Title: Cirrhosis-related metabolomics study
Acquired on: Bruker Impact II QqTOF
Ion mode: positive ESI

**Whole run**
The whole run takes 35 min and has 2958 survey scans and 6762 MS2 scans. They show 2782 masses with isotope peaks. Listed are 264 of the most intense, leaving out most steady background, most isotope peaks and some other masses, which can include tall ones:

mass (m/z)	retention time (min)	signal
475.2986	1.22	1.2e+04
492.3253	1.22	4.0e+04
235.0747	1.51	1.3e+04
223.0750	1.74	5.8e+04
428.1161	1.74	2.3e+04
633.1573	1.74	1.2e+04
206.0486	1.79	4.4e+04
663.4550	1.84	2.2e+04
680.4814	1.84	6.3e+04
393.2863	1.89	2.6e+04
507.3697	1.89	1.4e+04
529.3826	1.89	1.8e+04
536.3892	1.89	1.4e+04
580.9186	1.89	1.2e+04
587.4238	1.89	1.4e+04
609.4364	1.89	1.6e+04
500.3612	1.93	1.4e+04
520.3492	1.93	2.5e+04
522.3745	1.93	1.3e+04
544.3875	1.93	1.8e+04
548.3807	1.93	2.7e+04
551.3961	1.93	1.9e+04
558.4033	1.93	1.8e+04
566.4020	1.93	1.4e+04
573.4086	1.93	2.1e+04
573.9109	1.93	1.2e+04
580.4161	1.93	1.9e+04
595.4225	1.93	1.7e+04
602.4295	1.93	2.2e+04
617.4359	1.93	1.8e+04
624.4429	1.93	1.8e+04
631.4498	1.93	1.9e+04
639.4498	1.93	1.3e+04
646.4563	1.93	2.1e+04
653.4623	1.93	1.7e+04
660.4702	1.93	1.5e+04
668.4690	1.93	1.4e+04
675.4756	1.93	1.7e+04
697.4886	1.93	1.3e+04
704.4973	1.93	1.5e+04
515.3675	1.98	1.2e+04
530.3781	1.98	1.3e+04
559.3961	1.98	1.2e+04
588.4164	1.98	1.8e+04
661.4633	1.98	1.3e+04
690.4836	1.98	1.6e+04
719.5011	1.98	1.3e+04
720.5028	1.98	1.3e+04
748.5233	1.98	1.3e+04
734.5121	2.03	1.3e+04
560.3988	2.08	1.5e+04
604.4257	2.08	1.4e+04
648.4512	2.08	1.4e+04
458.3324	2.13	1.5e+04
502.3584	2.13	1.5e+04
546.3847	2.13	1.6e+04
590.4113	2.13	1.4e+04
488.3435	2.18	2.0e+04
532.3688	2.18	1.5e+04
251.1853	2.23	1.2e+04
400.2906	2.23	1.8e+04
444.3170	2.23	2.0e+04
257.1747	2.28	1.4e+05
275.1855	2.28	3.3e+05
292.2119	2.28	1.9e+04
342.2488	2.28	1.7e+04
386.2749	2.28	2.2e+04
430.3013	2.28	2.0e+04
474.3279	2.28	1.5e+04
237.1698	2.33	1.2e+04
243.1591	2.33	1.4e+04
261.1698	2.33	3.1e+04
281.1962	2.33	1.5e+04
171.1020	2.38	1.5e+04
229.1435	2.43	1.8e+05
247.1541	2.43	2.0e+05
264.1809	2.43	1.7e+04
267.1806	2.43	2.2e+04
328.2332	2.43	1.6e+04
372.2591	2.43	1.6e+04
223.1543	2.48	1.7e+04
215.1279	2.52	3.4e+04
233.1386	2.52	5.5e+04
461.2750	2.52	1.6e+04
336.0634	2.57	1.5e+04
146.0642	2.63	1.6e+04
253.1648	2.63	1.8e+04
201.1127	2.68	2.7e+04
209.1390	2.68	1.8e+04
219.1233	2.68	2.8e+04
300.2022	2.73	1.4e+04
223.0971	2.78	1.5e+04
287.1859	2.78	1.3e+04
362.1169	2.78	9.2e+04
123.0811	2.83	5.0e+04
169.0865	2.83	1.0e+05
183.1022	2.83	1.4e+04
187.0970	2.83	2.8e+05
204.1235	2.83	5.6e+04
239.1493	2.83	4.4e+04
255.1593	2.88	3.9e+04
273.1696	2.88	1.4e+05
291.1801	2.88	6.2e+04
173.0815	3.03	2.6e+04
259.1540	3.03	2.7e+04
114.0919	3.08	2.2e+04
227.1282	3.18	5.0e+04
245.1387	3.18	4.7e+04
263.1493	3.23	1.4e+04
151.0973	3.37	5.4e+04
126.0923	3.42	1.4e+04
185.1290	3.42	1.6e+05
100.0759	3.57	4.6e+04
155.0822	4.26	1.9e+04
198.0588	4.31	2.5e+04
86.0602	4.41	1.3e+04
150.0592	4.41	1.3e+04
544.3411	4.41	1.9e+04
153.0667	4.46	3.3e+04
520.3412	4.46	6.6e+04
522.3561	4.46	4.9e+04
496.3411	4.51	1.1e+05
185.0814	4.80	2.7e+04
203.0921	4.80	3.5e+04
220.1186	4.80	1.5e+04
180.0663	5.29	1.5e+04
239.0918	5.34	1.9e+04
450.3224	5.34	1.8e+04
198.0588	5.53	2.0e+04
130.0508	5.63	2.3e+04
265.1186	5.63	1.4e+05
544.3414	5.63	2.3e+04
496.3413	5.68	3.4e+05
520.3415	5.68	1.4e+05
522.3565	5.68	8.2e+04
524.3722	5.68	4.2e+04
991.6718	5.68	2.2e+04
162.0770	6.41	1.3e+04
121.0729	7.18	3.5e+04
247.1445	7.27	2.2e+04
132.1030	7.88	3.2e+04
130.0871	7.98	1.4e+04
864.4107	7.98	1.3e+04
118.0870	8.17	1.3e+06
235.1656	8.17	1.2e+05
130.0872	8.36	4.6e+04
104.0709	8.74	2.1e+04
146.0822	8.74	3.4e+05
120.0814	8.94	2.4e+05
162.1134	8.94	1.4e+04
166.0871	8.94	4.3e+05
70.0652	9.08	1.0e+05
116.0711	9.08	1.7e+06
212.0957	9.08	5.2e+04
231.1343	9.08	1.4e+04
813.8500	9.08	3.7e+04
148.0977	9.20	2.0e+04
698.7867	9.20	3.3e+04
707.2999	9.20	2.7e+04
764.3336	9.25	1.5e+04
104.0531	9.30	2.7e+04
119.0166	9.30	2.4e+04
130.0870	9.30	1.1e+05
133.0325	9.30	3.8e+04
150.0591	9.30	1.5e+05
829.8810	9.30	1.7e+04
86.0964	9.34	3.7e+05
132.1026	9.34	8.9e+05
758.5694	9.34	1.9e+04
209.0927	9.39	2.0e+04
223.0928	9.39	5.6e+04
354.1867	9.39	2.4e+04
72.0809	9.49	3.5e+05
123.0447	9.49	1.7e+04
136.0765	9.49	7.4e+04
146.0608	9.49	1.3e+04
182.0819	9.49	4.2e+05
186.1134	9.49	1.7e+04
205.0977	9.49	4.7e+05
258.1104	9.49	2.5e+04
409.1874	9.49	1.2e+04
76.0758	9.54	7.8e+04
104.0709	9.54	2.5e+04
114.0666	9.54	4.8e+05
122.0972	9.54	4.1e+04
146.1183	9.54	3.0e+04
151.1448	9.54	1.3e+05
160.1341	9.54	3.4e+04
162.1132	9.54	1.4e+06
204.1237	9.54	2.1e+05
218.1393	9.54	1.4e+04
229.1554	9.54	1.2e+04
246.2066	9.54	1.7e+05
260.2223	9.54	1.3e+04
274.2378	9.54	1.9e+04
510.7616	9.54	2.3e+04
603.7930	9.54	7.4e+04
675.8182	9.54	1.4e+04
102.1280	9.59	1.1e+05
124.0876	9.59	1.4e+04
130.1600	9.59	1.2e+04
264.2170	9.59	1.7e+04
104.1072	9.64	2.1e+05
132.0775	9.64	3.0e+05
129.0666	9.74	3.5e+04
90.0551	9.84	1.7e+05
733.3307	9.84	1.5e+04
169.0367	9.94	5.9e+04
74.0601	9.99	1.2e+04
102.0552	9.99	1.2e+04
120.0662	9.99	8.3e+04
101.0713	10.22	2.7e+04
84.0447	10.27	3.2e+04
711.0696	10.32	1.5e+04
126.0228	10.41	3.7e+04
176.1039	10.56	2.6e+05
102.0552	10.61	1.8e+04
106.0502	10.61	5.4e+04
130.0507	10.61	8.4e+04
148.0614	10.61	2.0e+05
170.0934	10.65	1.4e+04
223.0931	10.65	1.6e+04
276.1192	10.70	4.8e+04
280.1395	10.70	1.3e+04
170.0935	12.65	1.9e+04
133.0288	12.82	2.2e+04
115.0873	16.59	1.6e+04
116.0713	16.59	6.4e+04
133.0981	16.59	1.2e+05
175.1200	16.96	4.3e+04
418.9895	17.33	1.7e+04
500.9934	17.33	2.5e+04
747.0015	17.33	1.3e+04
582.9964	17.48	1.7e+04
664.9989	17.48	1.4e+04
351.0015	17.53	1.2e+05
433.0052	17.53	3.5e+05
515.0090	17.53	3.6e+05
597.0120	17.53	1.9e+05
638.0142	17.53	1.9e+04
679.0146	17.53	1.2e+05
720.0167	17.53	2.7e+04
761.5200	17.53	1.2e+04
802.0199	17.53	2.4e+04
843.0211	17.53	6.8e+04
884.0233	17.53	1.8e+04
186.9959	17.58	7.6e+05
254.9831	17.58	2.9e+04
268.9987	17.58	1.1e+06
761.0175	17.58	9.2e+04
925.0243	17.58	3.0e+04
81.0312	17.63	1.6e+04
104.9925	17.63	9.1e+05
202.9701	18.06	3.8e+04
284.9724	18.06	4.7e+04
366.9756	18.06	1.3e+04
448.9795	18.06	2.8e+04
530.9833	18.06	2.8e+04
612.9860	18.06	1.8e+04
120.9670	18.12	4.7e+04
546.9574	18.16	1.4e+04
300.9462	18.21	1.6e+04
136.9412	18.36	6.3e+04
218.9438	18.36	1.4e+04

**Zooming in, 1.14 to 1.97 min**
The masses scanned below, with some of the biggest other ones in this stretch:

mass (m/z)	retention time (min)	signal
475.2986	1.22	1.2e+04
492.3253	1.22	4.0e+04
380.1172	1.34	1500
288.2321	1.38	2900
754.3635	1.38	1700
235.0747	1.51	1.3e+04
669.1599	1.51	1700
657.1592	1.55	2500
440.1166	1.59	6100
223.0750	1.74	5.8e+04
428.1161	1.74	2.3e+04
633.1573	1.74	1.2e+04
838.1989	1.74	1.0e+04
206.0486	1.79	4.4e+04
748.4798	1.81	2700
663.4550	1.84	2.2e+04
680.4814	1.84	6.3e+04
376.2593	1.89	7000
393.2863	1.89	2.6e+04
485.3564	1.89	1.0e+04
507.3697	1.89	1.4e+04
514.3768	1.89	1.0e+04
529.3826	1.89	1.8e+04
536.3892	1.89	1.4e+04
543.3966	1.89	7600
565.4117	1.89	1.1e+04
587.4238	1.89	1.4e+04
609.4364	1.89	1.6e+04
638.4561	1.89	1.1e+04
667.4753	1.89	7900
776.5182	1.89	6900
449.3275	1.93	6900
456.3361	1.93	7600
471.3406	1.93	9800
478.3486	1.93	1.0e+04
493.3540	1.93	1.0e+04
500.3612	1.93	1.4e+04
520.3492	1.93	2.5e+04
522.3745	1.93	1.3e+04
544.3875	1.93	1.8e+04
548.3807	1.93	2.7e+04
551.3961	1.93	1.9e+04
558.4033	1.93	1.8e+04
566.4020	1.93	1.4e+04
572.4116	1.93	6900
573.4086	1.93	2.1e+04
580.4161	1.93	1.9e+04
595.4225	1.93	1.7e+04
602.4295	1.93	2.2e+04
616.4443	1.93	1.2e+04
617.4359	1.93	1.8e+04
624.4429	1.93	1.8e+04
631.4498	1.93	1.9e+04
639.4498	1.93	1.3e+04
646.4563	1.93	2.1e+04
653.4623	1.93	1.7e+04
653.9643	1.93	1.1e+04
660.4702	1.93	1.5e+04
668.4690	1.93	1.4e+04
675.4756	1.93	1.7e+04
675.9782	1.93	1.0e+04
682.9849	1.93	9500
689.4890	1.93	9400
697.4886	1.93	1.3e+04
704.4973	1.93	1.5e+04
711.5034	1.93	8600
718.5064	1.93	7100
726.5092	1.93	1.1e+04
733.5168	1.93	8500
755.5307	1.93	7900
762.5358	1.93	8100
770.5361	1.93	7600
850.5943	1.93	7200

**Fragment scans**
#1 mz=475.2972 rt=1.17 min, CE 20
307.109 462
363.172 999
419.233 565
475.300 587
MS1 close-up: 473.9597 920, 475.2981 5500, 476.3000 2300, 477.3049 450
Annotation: Tentatively bis(2,4-ditert-butylphenyl) hydrogen phosphate, CC(C)(C)c1ccc(OP(=O)(O)Oc2ccc(C(C)(C)C)cc2C(C)(C)C)c(C(C)(C)C)c1 (C28H43O4P, [M+H]+). Likely class: Organic phosphoric acids and derivatives.
Ranked candidates for C28H43O4P [M+H]+:
58% bis(2,4-ditert-butylphenyl) hydrogen phosphate, CC(C)(C)c1ccc(OP(=O)(O)Oc2ccc(C(C)(C)C)cc2C(C)(C)C)c(C(C)(C)C)c1
42% other
Peaks:
307.109 = C16H20O4P+ (loss of C12H24)
363.172 = C20H28O4P+ (loss of C8H16)
419.233 = C24H36O4P+ (loss of C4H8)
475.300 = C28H44O4P+ precursor

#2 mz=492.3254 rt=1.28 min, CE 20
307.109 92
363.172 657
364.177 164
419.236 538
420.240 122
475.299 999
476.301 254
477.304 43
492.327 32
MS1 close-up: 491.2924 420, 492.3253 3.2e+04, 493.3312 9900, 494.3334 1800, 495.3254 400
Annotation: Appears at about the same time as scan 1, and together they fit one molecule, C28H43O4P, as [M+H]+ there and [M+NH4]+ here. Likely bis(2,4-ditert-butylphenyl) hydrogen phosphate, CC(C)(C)c1ccc(OP(=O)(O)Oc2ccc(C(C)(C)C)cc2C(C)(C)C)c(C(C)(C)C)c1 (C28H43O4P, [M+NH4]+). Likely class: Organic phosphoric acids and derivatives.
Ranked candidates for C28H43O4P [M+NH4]+:
71% bis(2,4-ditert-butylphenyl) hydrogen phosphate, CC(C)(C)c1ccc(OP(=O)(O)Oc2ccc(C(C)(C)C)cc2C(C)(C)C)c(C(C)(C)C)c1
29% other
Peaks:
307.109 = C16H20O4P+ (loss of C12H27N)
363.172 = C20H28O4P+ (loss of C8H19N)
419.236 = C24H36O4P+ (loss of C4H11N)
475.299 = C28H44O4P+ (loss of NH3)
492.327 = C28H47NO4P+ precursor

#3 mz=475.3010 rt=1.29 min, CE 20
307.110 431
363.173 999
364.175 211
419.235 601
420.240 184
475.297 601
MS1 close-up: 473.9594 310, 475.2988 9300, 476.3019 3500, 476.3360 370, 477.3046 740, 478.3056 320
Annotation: Elutes with scan 2, and together they fit one molecule, C28H43O4P, as [M+NH4]+ there and [M+H]+ here. Tentatively bis(2,4-ditert-butylphenyl) hydrogen phosphate, CC(C)(C)c1ccc(OP(=O)(O)Oc2ccc(C(C)(C)C)cc2C(C)(C)C)c(C(C)(C)C)c1 (C28H43O4P, [M+H]+). Likely class: Organic phosphoric acids and derivatives.
Ranked candidates for C28H43O4P [M+H]+:
56% bis(2,4-ditert-butylphenyl) hydrogen phosphate, CC(C)(C)c1ccc(OP(=O)(O)Oc2ccc(C(C)(C)C)cc2C(C)(C)C)c(C(C)(C)C)c1
44% other
Peaks:
307.110 = C16H20O4P+ (loss of C12H24)
363.173 = C20H28O4P+ (loss of C8H16)
419.235 = C24H36O4P+ (loss of C4H8)
475.297 = C28H44O4P+ precursor

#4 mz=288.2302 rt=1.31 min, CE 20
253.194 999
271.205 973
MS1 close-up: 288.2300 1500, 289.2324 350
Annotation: The ion is C19H30NO+.
Peaks:
253.194 = C19H25+ (loss of H2O + NH3)
271.205 = C19H27O+ (loss of NH3)

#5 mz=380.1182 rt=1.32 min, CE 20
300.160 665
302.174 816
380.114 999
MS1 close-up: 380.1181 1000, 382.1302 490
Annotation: Ion formula probably C16H23NNaO6S+. This ion alone may not settle the call.

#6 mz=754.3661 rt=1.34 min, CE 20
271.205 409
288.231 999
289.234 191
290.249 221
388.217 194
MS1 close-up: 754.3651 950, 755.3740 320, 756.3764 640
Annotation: Not annotated.

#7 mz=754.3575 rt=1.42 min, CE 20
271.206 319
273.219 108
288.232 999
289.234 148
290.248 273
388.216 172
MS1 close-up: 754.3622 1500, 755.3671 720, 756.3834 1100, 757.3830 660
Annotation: No confident match or formula.

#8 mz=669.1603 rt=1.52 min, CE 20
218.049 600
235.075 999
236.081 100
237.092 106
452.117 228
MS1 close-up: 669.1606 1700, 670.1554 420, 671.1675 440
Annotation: Formula candidates: C29H34O16P+, score 0.46.

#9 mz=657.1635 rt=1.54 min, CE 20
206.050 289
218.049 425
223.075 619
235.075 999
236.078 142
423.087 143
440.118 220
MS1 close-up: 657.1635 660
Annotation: Formula candidates: C27H33N2O15S+, score 0.08.

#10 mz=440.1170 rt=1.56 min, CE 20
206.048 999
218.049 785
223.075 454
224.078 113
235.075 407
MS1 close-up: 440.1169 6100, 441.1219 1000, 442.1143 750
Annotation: Formula candidates: C12H27NO14P+, score 0.24.

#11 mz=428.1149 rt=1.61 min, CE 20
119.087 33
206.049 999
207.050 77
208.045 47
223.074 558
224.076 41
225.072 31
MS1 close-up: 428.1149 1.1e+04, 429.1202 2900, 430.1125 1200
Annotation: Formula candidates: C13H22N3O13+, score 0.17; C17H22N3O8S+, score 0.12.

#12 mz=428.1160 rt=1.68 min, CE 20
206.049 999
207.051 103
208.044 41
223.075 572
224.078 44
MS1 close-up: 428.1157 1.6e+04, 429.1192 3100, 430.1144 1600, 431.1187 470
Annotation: Formula candidates: C22H22NO6S+, score 0.15; C20H23NNaO6S+, score 0.09.

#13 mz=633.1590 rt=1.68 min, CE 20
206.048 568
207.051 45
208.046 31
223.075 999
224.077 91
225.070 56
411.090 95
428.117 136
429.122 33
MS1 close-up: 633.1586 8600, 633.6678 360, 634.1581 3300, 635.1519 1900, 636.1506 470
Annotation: Formula candidates: C28H29N2O15+, score 0.11.

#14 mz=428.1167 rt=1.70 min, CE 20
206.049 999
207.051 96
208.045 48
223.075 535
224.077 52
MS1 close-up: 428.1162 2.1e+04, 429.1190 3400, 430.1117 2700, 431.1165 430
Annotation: Formula candidates: C22H22NO6S+, score 0.26.

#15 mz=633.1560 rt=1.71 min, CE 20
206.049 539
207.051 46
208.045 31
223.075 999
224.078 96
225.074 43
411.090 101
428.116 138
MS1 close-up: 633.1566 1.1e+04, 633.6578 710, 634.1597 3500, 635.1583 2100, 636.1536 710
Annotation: Formula candidates: C28H29N2O15+, score 0.09.

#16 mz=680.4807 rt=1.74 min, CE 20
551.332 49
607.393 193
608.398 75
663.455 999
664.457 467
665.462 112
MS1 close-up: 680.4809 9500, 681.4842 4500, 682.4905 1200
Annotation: Ion formula probably C42H67NO4P+. This ion alone may not settle the call.
Peaks:
551.332 = C34H48O4P+ (loss of C8H19N)
607.393 = C38H56O4P+ (loss of C4H11N)
663.455 = C42H64O4P+ (loss of NH3)

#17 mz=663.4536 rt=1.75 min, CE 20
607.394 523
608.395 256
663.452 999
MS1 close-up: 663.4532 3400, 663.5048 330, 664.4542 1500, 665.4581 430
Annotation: Appears at about the same time as scan 16, whose fragments include this mass, so it may be a piece broken off in the ion source. Going by this scan only: [M+H]+ of C42H63O4P; probably Tris(2,4-di-tert-butylphenyl)phosphate, CC(C)(C)c1ccc(OP(=O)(Oc2ccc(C(C)(C)C)cc2C(C)(C)C)Oc2ccc(C(C)(C)C)cc2C(C)(C)C)c(C(C)(C)C)c1 or a near isomer. Likely class: Organic phosphoric acids and derivatives. A better scan would help confirm this.
Ranked candidates for C42H63O4P [M+H]+:
42% Tris(2,4-di-tert-butylphenyl)phosphate, CC(C)(C)c1ccc(OP(=O)(Oc2ccc(C(C)(C)C)cc2C(C)(C)C)Oc2ccc(C(C)(C)C)cc2C(C)(C)C)c(C(C)(C)C)c1
7% tris[3,5-di(butan-2-yl)phenyl] phosphate, CCC(C)c1cc(OP(=O)(Oc2cc(C(C)CC)cc(C(C)CC)c2)Oc2cc(C(C)CC)cc(C(C)CC)c2)cc(C(C)CC)c1
5% tris(2,6-ditert-butylphenyl) phosphate, CC(C)(C)c1cccc(C(C)(C)C)c1OP(=O)(Oc1c(C(C)(C)C)cccc1C(C)(C)C)Oc1c(C(C)(C)C)cccc1C(C)(C)C
3% CC(C)(C)c1cc(OP(=O)(Oc2ccc(C(C)(C)C)cc2C(C)(C)C)Oc2ccc(C(C)(C)C)cc2C(C)(C)C)cc(C(C)(C)C)c1
3% tris(2,5-ditert-butylphenyl) phosphate, CC(C)(C)c1ccc(C(C)(C)C)c(OP(=O)(Oc2cc(C(C)(C)C)ccc2C(C)(C)C)Oc2cc(C(C)(C)C)ccc2C(C)(C)C)c1
40% other
Peaks:
607.394 = C38H56O4P+ (loss of C4H8)
663.452 = C42H64O4P+ precursor

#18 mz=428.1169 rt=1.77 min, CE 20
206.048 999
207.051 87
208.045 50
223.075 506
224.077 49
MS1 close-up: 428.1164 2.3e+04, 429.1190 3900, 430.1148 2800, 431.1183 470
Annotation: Formula candidates: C22H22NO6S+, score 0.26.

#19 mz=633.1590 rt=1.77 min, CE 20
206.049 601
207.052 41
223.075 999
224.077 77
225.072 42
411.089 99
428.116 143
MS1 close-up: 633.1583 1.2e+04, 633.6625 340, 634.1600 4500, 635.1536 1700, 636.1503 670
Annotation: Formula candidates: C28H29N2O15+, score 0.09.

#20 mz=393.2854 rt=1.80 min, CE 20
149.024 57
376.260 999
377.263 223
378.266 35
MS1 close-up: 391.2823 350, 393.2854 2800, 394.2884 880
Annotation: Ion formula probably C21H37N4O3+.
Ranked candidates for C21H33N3O3 [M+NH4]+:
25% CC(C)(C)C(=O)Nc1cc(NC(=O)C(C)(C)C)cc(NC(=O)C(C)(C)C)c1
75% other
Peaks:
149.024 = C8H5O3+
376.260 = C21H34N3O3+ (loss of NH3)

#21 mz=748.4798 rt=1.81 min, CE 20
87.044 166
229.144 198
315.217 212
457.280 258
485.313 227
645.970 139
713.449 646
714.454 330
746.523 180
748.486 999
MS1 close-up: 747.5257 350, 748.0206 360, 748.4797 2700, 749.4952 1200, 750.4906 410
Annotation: Mass differences fit H2O + NH3 to 713.449. By mass alone: 87.044 C4H7O2+. Formula candidates: C38H71NO11P+, score 0.11.

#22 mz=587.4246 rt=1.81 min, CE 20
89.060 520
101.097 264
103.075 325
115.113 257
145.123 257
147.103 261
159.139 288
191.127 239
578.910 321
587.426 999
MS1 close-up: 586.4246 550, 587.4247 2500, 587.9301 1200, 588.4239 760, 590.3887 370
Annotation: Likely multiply charged ion. This ion alone may not settle the call.

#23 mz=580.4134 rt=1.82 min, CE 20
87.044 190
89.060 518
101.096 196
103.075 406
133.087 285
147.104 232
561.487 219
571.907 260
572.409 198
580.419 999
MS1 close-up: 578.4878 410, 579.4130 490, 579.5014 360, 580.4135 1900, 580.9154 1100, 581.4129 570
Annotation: Likely multiply charged ion. This ion alone may not settle the call.

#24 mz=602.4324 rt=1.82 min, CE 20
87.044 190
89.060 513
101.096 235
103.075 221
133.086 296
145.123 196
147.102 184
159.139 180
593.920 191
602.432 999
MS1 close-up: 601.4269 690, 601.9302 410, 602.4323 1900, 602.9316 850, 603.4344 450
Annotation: Likely multiply charged ion. This ion alone may not settle the call.

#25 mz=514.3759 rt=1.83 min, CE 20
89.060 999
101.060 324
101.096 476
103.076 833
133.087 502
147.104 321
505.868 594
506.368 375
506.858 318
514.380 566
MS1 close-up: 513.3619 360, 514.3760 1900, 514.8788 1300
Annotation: Likely multiply charged ion. This ion alone may not settle the call.

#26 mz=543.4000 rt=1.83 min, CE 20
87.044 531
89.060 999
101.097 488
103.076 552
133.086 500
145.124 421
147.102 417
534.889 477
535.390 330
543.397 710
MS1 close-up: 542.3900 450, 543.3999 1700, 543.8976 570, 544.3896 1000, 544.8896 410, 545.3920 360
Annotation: Likely multiply charged ion. This ion alone may not settle the call.

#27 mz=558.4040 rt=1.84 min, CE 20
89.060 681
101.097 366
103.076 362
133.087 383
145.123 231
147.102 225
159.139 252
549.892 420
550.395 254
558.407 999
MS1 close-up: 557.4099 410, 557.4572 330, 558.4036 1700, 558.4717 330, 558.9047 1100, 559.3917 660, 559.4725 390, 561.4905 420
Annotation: Likely multiply charged ion. This ion alone may not settle the call.

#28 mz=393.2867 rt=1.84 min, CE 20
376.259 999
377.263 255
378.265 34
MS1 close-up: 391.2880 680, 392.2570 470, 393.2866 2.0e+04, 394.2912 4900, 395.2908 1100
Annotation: Ion formula probably C21H37N4O3+.
Ranked candidates for C21H33N3O3 [M+NH4]+:
46% CC(C)(C)C(=O)Nc1cc(NC(=O)C(C)(C)C)cc(NC(=O)C(C)(C)C)c1
54% other
Peaks:
376.259 = C21H34N3O3+ (loss of NH3)

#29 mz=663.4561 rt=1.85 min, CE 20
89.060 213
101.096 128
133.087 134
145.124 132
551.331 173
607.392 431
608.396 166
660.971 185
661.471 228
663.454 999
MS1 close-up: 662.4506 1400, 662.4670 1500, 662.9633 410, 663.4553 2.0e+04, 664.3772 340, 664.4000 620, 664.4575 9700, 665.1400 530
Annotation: Appears at about the same time as scan 16, which has this ion among its fragments, so it may be a piece broken off in the ion source. Without that clue: Ion formula probably C42H64O4P+.

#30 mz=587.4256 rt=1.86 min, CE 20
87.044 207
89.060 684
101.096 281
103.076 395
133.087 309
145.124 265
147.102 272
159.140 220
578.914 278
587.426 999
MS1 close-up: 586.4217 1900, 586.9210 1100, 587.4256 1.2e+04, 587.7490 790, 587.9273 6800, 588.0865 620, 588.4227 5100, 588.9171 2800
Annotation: Likely multiply charged ion. This ion alone may not settle the call.

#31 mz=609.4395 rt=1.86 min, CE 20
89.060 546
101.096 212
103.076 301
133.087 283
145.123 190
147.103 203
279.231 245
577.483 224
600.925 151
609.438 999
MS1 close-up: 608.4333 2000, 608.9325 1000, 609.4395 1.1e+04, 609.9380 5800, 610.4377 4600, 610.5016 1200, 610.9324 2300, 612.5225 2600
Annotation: Likely multiply charged ion. This ion alone may not settle the call.

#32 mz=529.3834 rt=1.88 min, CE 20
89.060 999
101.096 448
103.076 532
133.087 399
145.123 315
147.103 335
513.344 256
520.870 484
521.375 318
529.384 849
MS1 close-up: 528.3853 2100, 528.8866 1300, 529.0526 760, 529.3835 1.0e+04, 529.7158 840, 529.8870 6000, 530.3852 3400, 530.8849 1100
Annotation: Likely multiply charged ion. This ion alone may not settle the call.

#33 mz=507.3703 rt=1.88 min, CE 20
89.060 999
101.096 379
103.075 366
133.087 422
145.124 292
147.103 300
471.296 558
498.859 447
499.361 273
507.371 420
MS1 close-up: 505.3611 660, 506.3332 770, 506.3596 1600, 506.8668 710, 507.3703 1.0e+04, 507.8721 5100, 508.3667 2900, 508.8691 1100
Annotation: Likely multiply charged ion. This ion alone may not settle the call.

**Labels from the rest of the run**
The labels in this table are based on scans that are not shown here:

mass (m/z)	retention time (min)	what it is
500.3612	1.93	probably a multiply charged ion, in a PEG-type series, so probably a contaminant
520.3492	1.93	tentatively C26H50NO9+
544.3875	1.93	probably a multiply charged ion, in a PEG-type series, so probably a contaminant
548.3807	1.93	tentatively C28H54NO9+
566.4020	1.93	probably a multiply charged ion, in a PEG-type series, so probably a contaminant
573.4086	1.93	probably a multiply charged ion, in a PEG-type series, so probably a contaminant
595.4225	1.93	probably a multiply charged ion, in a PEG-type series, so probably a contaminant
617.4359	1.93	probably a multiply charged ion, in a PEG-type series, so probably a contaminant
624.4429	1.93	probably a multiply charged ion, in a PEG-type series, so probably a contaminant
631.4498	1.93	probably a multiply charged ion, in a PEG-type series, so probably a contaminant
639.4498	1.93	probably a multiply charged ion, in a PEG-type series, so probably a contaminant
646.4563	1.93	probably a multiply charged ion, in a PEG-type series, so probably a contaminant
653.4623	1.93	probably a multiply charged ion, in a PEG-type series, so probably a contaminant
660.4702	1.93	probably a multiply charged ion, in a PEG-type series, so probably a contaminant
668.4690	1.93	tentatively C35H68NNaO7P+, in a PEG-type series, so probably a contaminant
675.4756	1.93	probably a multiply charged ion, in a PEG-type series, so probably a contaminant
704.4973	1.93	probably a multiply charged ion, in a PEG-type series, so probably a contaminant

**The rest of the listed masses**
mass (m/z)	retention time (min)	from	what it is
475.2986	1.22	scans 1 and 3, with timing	probably [M+H]+ of the molecule that gives 492.3253 (C28H43O4P), usually a lab contaminant
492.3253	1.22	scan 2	likely bis(2,4-ditert-butylphenyl) hydrogen phosphate, C28H43O4P [M+NH4]+, usually a lab contaminant
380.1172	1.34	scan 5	tentatively C16H23NNaO6S+
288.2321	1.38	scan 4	C19H30NO+
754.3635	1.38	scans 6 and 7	not assigned
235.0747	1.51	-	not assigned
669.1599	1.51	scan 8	not assigned
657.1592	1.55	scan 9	not assigned
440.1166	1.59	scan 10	not assigned
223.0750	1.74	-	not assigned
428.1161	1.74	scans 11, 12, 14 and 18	not assigned
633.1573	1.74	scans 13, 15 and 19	not assigned
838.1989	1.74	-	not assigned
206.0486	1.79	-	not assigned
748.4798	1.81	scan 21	not assigned
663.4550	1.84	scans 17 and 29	likely Tris(2,4-di-tert-butylphenyl)phosphate or an isomer, C42H63O4P [M+H]+, usually a lab contaminant
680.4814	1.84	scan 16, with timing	probably [M+NH4]+ of the molecule that gives 663.4550 (likely Tris(2,4-di-tert-butylphenyl)phosphate or an isomer), usually a lab contaminant
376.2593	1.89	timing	probably an in-source fragment of the molecule that gives 393.2863 (tentatively C21H37N4O3+)
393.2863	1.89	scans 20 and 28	tentatively C21H37N4O3+
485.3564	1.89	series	likely a PEG-type polymer or detergent, in a series 44.026 Da apart in neutral mass
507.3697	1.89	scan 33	probably a multiply charged ion, in a PEG-type series, so probably a contaminant
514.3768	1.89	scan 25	probably a multiply charged ion, in a PEG-type series, so probably a contaminant
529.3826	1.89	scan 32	probably a multiply charged ion, in a PEG-type series, so probably a contaminant
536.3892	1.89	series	likely a PEG-type polymer or detergent, in a series 44.026 Da apart in neutral mass
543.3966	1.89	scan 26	probably a multiply charged ion, in a PEG-type series, so probably a contaminant
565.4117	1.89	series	likely a PEG-type polymer or detergent, in a series 44.026 Da apart in neutral mass
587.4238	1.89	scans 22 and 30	probably a multiply charged ion, in a PEG-type series, so probably a contaminant
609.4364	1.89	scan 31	probably a multiply charged ion, in a PEG-type series, so probably a contaminant
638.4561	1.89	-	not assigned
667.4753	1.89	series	likely a PEG-type polymer or detergent, in a series 44.026 Da apart in neutral mass
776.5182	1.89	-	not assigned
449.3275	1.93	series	likely a PEG-type polymer or detergent, in a series 44.026 Da apart in neutral mass
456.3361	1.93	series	likely a PEG-type polymer or detergent, in a series 44.026 Da apart in neutral mass
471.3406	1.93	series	likely a PEG-type polymer or detergent, in a series 44.026 Da apart in neutral mass
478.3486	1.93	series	likely a PEG-type polymer or detergent, in a series 44.026 Da apart in neutral mass
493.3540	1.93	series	likely a PEG-type polymer or detergent, in a series 44.026 Da apart in neutral mass
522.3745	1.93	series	likely a PEG-type polymer or detergent, in a series 44.026 Da apart in neutral mass
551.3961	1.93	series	likely a PEG-type polymer or detergent, in a series 44.026 Da apart in neutral mass
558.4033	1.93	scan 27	probably a multiply charged ion, in a PEG-type series, so probably a contaminant
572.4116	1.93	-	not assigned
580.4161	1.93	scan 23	probably a multiply charged ion, in a PEG-type series, so probably a contaminant
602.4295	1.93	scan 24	probably a multiply charged ion, in a PEG-type series, so probably a contaminant
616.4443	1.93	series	likely a PEG-type polymer or detergent, in a series 44.026 Da apart in neutral mass
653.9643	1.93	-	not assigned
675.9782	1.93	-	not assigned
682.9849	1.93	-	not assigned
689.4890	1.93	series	likely a PEG-type polymer or detergent, in a series 44.026 Da apart in neutral mass
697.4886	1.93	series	likely a PEG-type polymer or detergent, in a series 44.026 Da apart in neutral mass
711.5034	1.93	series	likely a PEG-type polymer or detergent, in a series 44.026 Da apart in neutral mass
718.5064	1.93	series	likely a PEG-type polymer or detergent, in a series 44.026 Da apart in neutral mass
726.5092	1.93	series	likely a PEG-type polymer or detergent, in a series 44.026 Da apart in neutral mass
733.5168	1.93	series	likely a PEG-type polymer or detergent, in a series 44.026 Da apart in neutral mass
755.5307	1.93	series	likely a PEG-type polymer or detergent, in a series 44.026 Da apart in neutral mass
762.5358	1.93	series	likely a PEG-type polymer or detergent, in a series 44.026 Da apart in neutral mass
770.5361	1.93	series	likely a PEG-type polymer or detergent, in a series 44.026 Da apart in neutral mass
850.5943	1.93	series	likely a PEG-type polymer or detergent, in a series 44.026 Da apart in neutral mass

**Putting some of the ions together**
- At 1.22 min, 2 masses probably come from one molecule, likely bis(2,4-ditert-butylphenyl) hydrogen phosphate (C28H43O4P), usually a lab contaminant: 492.3253 [M+NH4]+ and 475.2986 [M+H]+.
- At 1.84 min, 2 masses probably come from one molecule, likely Tris(2,4-di-tert-butylphenyl)phosphate or an isomer (C42H63O4P), usually a lab contaminant: 663.4550 [M+H]+ and 680.4814 [M+NH4]+.